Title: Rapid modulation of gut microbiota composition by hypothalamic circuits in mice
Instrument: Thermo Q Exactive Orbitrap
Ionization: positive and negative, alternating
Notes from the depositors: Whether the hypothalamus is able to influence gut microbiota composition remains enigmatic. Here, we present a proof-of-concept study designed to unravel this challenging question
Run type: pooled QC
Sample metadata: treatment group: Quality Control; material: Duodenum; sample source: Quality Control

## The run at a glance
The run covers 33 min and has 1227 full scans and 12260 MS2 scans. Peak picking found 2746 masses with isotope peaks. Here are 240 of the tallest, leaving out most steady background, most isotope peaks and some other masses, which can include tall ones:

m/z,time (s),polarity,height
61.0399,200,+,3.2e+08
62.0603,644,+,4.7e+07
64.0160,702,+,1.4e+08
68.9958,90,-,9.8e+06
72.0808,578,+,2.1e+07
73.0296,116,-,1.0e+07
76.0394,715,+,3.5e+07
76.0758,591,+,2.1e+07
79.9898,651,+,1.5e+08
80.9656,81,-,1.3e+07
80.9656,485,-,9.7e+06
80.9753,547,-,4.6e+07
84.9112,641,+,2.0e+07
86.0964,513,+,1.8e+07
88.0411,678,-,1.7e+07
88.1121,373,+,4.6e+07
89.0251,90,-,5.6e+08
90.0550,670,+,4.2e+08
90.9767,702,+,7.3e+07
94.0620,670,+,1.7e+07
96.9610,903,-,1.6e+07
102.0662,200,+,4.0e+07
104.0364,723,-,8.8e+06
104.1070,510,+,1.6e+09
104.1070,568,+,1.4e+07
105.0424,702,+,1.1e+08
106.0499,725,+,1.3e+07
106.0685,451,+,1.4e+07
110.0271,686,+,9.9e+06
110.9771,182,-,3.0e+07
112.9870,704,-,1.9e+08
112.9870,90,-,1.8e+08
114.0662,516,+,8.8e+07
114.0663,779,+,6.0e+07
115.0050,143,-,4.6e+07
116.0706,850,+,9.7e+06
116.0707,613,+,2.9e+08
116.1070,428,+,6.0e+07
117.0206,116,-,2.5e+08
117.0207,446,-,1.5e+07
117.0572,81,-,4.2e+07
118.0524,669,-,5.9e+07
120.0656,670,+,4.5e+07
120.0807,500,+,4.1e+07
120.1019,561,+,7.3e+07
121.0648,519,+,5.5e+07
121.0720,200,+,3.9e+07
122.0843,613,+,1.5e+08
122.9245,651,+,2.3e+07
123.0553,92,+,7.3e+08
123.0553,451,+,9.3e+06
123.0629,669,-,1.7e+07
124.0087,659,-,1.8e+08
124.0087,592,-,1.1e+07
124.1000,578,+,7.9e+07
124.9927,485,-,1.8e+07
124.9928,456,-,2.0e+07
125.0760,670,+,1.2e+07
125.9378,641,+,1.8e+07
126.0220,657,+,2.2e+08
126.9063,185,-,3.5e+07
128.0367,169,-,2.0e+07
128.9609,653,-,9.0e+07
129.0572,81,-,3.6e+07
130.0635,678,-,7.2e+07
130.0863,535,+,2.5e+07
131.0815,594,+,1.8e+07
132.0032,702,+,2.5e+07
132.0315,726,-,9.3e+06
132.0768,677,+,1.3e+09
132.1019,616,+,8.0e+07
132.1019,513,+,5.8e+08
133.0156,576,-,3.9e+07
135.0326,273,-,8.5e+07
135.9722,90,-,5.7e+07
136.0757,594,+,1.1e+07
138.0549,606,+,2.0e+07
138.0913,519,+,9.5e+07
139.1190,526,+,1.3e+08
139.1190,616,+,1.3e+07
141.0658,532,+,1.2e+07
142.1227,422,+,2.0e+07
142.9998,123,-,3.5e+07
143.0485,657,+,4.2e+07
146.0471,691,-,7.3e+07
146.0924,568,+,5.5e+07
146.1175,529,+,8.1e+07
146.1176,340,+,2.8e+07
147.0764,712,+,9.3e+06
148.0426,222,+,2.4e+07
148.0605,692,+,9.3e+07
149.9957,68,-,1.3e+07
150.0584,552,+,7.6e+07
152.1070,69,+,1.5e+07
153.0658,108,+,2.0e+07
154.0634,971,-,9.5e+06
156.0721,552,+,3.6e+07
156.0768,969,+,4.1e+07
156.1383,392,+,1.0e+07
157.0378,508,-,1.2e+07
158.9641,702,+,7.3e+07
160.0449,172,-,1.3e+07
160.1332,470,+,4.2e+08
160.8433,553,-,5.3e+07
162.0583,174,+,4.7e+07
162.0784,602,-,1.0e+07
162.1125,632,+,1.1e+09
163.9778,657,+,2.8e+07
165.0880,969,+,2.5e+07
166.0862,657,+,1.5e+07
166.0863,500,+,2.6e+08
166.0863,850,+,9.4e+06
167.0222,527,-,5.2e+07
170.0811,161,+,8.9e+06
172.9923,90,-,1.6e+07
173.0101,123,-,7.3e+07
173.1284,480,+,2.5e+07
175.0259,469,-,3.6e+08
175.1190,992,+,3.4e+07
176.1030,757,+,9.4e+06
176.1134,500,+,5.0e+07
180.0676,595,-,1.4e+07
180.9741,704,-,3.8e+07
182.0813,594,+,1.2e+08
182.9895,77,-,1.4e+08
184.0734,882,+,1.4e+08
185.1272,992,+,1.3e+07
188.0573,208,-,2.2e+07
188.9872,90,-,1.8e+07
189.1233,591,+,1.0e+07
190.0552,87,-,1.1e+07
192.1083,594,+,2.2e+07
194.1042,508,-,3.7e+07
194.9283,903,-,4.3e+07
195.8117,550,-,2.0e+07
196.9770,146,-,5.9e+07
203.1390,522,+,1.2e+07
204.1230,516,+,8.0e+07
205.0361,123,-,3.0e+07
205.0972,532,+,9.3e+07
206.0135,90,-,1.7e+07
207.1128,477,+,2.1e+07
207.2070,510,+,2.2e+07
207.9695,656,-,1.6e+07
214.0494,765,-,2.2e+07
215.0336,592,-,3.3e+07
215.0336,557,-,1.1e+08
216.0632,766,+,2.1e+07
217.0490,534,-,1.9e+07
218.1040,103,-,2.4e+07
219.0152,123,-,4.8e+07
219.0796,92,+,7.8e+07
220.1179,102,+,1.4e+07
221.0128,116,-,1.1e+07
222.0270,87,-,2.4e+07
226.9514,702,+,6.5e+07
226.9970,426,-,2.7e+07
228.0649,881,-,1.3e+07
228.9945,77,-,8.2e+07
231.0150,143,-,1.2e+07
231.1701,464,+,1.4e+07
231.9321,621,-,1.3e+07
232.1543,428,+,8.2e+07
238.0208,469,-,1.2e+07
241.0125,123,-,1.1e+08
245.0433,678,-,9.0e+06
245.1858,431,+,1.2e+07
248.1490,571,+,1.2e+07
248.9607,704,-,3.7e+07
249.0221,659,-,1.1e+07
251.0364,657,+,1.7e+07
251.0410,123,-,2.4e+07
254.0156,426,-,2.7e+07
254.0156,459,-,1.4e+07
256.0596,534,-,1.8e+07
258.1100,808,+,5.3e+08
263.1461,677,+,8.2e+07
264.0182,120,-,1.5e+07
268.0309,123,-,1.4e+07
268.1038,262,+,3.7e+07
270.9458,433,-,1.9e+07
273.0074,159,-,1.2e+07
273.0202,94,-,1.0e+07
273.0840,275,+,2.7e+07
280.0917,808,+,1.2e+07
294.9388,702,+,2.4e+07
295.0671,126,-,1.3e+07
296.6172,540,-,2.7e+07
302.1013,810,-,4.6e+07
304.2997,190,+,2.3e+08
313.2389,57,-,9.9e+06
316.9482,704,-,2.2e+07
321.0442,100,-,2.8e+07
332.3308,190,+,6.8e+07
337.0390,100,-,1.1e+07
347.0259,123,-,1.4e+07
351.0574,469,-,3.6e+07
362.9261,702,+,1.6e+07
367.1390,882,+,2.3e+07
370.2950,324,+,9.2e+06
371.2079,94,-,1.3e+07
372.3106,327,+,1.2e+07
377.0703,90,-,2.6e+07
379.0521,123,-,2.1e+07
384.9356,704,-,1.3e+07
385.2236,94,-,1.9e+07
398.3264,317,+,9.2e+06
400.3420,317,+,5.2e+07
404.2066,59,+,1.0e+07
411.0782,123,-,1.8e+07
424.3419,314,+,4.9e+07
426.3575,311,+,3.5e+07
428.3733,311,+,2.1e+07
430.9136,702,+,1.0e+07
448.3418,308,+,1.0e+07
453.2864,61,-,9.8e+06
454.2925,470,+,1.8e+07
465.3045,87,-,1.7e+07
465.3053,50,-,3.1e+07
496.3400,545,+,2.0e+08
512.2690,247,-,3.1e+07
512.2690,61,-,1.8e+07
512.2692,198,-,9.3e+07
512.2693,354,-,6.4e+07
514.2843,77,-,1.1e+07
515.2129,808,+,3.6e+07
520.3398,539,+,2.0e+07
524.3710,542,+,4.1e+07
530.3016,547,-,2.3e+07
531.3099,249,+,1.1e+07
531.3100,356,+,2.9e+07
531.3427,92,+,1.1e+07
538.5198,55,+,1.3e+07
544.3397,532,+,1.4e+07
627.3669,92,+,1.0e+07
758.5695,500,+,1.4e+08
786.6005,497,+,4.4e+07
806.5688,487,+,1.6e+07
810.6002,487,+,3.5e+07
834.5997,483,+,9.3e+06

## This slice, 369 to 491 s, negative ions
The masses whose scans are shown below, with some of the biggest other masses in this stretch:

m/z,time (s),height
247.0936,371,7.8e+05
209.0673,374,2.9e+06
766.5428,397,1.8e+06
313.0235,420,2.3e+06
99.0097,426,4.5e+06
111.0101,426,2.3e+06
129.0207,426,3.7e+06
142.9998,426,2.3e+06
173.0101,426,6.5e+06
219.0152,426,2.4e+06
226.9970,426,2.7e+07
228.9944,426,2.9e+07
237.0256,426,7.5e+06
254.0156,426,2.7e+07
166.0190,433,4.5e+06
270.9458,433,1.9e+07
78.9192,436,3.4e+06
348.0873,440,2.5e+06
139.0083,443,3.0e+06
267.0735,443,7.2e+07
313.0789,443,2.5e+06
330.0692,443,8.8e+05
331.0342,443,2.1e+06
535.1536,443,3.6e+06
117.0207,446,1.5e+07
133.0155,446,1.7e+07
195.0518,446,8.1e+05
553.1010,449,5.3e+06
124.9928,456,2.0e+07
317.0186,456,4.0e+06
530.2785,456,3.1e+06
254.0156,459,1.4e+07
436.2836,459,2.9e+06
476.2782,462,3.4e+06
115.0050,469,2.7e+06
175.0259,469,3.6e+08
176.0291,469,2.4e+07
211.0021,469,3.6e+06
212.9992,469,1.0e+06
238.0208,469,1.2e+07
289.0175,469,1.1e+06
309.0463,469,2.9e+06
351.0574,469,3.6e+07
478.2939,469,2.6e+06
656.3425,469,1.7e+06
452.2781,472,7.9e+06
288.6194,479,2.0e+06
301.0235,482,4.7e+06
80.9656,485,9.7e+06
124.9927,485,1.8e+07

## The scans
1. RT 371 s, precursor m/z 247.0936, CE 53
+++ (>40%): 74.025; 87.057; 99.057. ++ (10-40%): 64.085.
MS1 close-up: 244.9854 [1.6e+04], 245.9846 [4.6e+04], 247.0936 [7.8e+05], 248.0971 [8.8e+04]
The ion is C9H15N2O6-. Estimated probability 0.98. Likely class: Carboxylic acids and derivatives.
Peak formulas, by exact mass: 74.025 C2H4NO2- | 87.057 C3H7N2O- | 99.057 C4H7N2O-

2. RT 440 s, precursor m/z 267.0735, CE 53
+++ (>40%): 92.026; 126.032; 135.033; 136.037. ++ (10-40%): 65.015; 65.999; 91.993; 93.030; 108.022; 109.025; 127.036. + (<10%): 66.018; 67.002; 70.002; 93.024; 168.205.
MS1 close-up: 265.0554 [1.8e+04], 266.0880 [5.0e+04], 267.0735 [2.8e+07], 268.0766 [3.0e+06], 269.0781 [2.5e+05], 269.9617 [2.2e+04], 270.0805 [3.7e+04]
[M-H]- of C10H12N4O5, probably Inosine, O=c1nc[nH]c2c1ncn2C1OC(CO)C(O)C1O. Estimated probability 0.72. Likely class: Purine nucleosides.
Peak formulas, by exact mass: 65.015 C3HN2- | 65.999 C3NO- | 92.026 C4H2N3- | 108.022 C6H4O2-• | 126.032 C6H6O3-• | 135.033 C7H5NO2-•
Chance of each structure for C10H12N4O5 [M-H]-: 72% Inosine, O=c1nc[nH]c2c1ncn2C1OC(CO)C(O)C1O | 4% 2-(hydroxymethyl)-5-(7H-purin-6-yloxy)oxolane-3,4-diol, OCC1OC(Oc2ncnc3nc[nH]c23)C(O)C1O | 24% other

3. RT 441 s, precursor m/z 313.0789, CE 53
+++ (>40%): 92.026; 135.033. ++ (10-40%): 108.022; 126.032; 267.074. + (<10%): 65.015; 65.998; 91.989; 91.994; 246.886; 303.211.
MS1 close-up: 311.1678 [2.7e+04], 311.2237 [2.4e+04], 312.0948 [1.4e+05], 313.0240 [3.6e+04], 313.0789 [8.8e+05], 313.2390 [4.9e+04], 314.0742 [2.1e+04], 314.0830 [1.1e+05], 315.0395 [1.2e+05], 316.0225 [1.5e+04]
Elutes with scan 2, and the two masses fit one molecule, C10H12N4O5, as [M-H]- there and [M+HCOO]- here. That would make the ion C11H13N4O7-.
Peak formulas, by exact mass: 65.015 C3HN2- | 65.998 C3NO- | 92.026 C4H2N3- | 108.022 C6H4O2-• | 126.032 C6H6O3-• | 135.033 C7H5NO2-• | 267.074 C10H11N4O5- (CH2O2 lost)

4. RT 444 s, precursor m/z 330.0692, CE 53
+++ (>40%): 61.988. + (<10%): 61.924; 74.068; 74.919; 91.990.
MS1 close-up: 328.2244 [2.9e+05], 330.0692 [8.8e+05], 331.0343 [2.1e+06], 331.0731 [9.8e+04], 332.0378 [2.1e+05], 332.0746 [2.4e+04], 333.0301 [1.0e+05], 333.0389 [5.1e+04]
Comes out with scan 2, and together they fit one molecule, C10H12N4O5, as [M-H]- there and [M+NO3]- here. That would make the ion C10H12N5O8-.

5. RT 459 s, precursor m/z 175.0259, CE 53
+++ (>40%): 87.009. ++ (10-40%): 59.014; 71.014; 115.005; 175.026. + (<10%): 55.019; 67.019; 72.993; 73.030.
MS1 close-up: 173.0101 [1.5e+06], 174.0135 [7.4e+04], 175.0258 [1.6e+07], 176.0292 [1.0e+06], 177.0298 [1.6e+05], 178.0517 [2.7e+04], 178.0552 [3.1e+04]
The ion is C6H7O6-. Estimated probability 0.90.
Peak formulas, by exact mass: 59.014 C2H3O2- | 71.014 C3H3O2- | 72.993 C2HO3- | 87.009 C3H3O3- (C3H4O3 lost) | 175.026 C6H7O6- (precursor)

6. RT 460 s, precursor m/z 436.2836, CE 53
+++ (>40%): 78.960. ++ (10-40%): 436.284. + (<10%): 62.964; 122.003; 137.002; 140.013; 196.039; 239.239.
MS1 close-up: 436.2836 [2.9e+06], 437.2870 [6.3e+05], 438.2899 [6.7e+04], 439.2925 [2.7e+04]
C21H43NO6P-; most likely C21H44NO6P as [M-H]-. No structure assigned. Estimated probability 1.00.
Peak formulas, by exact mass: 78.960 O3P- | 239.239 C16H31O- | 436.284 C21H43NO6P- (precursor)

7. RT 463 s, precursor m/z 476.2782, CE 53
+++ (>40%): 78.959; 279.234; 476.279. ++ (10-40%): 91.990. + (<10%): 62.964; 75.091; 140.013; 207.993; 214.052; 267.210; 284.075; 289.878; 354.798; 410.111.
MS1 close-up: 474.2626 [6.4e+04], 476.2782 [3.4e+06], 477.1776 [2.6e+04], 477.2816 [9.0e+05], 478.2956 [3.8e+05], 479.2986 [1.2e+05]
[M-H]- of LPE 18:2, C23H44NO7P (rule-based lipid annotation).
Peak formulas, by exact mass: 78.959 O3P- | 214.052 C12H8NO3- | 279.234 C18H31O2- | 476.279 C23H43NO7P- (precursor)

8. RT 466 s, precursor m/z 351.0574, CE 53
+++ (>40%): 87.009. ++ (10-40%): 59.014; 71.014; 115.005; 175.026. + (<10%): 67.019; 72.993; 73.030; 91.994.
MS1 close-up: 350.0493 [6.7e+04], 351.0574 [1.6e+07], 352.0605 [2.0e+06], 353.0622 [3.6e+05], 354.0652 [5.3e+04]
The ion is C12H15O12-. Estimated probability 1.00.
Peak formulas, by exact mass: 59.014 C2H3O2- | 71.014 C3H3O2- | 72.993 C2HO3- | 87.009 C3H3O3- | 175.026 C6H7O6-

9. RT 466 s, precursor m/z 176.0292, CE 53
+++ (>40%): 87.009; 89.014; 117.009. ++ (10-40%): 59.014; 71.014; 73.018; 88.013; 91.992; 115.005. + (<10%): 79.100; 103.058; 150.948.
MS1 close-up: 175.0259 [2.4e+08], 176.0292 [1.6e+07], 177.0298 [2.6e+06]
No confident formula. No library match.

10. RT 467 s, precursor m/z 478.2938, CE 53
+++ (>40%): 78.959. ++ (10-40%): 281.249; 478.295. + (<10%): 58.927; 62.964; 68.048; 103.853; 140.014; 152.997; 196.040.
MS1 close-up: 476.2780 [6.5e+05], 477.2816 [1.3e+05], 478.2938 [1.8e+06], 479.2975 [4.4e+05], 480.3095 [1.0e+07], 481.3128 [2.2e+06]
[M-H]- of C23H46NO7P. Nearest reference: LPE 18:1; the fit is partial. Belongs to lysophosphatidylethanolamine.
Peak formulas, by exact mass: 78.959 O3P- | 152.997 C3H6O5P- | 281.249 C18H33O2- | 478.295 C23H45NO7P- (precursor)

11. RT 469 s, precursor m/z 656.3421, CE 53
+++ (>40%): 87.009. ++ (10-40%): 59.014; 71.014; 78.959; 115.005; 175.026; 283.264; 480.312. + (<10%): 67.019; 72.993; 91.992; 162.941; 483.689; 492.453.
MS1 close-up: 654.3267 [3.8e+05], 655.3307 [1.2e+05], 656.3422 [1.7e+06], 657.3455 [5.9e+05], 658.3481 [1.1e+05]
Precursor loses C6H8O6 to 480.312. By mass alone: 71.014 C3H3O2-, 59.014 C2H3O2-. No confident formula. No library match.

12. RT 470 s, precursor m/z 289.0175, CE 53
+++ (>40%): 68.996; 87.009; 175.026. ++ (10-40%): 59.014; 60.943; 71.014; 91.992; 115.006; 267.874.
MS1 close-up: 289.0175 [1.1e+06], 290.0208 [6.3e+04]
Likely Ascorbic acid, O=C1OC(C(O)CO)C(O)=C1O or a close isomer (C6H8O6, [M+CF3COO]-). This ion alone may not settle the call. Estimated probability 0.73.
Peak formulas, by exact mass: 59.014 C2H3O2- | 68.996 CF3- | 71.014 C3H3O2- | 87.009 C3H3O3-

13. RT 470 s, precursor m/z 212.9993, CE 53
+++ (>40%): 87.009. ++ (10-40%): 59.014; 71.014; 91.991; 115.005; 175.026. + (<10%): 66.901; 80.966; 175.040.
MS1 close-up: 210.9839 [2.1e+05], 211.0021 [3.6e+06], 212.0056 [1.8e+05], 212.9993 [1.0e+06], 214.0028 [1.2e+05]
By mass alone: 71.014 C3H3O2-, 59.014 C2H3O2-. No confident formula. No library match.

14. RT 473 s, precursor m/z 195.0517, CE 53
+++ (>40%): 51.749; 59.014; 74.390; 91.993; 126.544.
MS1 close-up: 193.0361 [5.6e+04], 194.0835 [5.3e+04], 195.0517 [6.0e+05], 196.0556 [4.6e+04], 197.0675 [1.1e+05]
Tentative composition C6H11O7-. This scan alone may not settle the call. Some main peaks are unassigned, so the spectrum may be mixed.

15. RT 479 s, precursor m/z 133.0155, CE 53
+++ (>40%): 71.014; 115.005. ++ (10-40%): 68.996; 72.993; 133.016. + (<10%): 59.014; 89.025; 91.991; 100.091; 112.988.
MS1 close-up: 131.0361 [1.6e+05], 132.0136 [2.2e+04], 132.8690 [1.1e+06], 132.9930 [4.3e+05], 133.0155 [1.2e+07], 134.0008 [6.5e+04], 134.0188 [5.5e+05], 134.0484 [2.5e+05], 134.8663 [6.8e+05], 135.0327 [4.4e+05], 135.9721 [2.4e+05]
Tentative composition C5HN4O-. This scan alone may not settle the call.

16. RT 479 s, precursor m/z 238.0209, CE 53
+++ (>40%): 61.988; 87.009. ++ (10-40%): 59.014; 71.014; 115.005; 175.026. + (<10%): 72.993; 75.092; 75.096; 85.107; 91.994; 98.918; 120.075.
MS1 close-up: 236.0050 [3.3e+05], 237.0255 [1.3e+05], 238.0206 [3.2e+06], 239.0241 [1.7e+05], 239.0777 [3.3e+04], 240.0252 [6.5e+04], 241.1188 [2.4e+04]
Appears at about the same time as scan 12, and the two masses fit one molecule, C6H8O6, as [M+CF3COO]- there and [M+NO3]- here. The ion is then C6H8NO9-.
Peak formulas, by exact mass: 59.014 C2H3O2- | 71.014 C3H3O2- | 72.993 C2HO3- | 87.009 C3H3O3-

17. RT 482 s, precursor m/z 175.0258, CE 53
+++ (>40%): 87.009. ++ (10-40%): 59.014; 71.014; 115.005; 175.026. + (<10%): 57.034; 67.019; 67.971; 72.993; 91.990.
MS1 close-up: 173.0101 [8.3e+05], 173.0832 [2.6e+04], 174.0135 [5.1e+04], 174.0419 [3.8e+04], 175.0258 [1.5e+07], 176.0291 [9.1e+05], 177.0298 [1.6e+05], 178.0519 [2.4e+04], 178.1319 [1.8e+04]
The ion is C6H7O6-. Estimated probability 0.90.
Peak formulas, by exact mass: 59.014 C2H3O2- | 67.019 C4H3O- | 71.014 C3H3O2- | 72.993 C2HO3- | 87.009 C3H3O3- (C3H4O3 lost) | 175.026 C6H7O6- (precursor)

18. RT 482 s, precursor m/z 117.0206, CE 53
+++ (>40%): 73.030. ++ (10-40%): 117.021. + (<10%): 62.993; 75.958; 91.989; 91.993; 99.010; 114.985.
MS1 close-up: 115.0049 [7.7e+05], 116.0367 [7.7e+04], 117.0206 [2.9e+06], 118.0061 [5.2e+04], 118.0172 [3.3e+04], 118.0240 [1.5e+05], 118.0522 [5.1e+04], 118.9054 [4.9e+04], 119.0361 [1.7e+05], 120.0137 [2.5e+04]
The ion is C5HN4-. This ion alone may not settle the call.

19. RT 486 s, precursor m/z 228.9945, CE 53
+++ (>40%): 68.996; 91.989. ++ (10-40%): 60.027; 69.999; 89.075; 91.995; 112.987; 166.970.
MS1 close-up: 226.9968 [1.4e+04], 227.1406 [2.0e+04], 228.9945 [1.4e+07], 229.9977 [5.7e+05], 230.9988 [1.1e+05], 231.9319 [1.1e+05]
The ion is C4H3F6O4-. This scan alone may not settle the call. Some main peaks are unassigned, so the spectrum may be mixed.

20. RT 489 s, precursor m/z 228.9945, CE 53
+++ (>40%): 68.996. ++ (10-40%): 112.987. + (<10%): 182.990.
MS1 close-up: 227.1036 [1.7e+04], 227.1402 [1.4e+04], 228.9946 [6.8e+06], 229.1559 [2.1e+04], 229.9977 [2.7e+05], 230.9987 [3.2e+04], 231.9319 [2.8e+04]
Tentative composition C4H3F6O4-. Estimated probability 0.84.
Peak formulas, by exact mass: 68.996 CF3- | 182.990 C3HF6O2- (CH2O2 lost)

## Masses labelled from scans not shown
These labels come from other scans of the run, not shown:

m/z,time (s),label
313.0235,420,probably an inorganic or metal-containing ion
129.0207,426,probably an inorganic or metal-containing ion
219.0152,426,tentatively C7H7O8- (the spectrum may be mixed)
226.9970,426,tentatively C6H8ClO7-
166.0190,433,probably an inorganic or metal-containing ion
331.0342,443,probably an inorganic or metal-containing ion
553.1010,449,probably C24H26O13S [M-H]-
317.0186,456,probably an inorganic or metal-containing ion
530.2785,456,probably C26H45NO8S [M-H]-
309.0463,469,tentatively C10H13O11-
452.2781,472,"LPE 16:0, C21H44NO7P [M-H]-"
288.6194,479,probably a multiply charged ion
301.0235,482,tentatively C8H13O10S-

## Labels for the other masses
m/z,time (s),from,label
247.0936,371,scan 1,C9H15N2O6-
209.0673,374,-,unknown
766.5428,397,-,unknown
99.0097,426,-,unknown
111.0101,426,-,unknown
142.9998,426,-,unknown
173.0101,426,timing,probably [M-H-H2O]- of the molecule that gives 226.9970 (tentatively C6H8O7)
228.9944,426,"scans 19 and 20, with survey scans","probably an isotope peak of 226.9970, and not the ion that its scan alone suggests"
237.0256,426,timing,probably [M+HCOO]- of the molecule that gives 226.9970 (tentatively C6H8O7)
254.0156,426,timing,probably [M+NO3]- of the molecule that gives 226.9970 (tentatively C6H8O7)
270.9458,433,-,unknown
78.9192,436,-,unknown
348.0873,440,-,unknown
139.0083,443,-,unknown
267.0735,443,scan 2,"likely Inosine, C10H12N4O5 [M-H]-"
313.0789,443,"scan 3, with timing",probably [M+HCOO]- of the molecule that gives 267.0735 (likely Inosine)
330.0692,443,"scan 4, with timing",probably [M+NO3]- of the molecule that gives 267.0735 (likely Inosine)
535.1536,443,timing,probably [2M-H]- of the molecule that gives 267.0735 (likely Inosine)
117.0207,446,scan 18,probably C5HN4-
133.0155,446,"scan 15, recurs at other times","tentatively C5HN4O- (perhaps background, or a peak's tail)"
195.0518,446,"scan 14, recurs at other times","tentatively C6H11O7- (the spectrum may be mixed) (perhaps background, or a peak's tail)"
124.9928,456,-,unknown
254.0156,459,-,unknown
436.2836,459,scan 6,probably C21H44NO6P [M-H]-
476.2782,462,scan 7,"LPE 18:2, C23H44NO7P [M-H]-"
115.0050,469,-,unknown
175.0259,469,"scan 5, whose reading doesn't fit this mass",unknown
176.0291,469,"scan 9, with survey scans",probably an isotope peak of 175.0259
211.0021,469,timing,probably [M+Cl]- of the molecule that gives 289.0175 (likely Ascorbic acid or an isomer)
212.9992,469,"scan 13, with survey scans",probably an isotope peak of 211.0021
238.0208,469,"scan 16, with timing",probably [M+NO3]- of the molecule that gives 289.0175 (likely Ascorbic acid or an isomer)
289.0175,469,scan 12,"likely Ascorbic acid or an isomer, C6H8O6 [M+CF3COO]-"
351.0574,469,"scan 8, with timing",probably [2M-H]- of the molecule that gives 289.0175 (likely Ascorbic acid or an isomer)
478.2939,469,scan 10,"tentatively LPE 18:1 or an isomer, C23H46NO7P [M-H]-"
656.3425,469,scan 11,unknown
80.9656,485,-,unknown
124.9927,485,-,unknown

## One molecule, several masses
- At 426 s, 4 masses probably come from one molecule, C6H8O7: 226.9970 [M+Cl]-, 237.0256 [M+HCOO]-, 254.0156 [M+NO3]- and 173.0101 [M-H-H2O]-.
- At 443 s, 4 masses probably come from one molecule, likely Inosine (C10H12N4O5): 267.0735 [M-H]-, 313.0789 [M+HCOO]-, 330.0692 [M+NO3]- and 535.1536 [2M-H]-.
- At 469 s, 4 masses probably come from one molecule, likely Ascorbic acid or an isomer (C6H8O6): 289.0175 [M+CF3COO]-, 211.0021 [M+Cl]-, 238.0208 [M+NO3]- and 351.0574 [2M-H]-.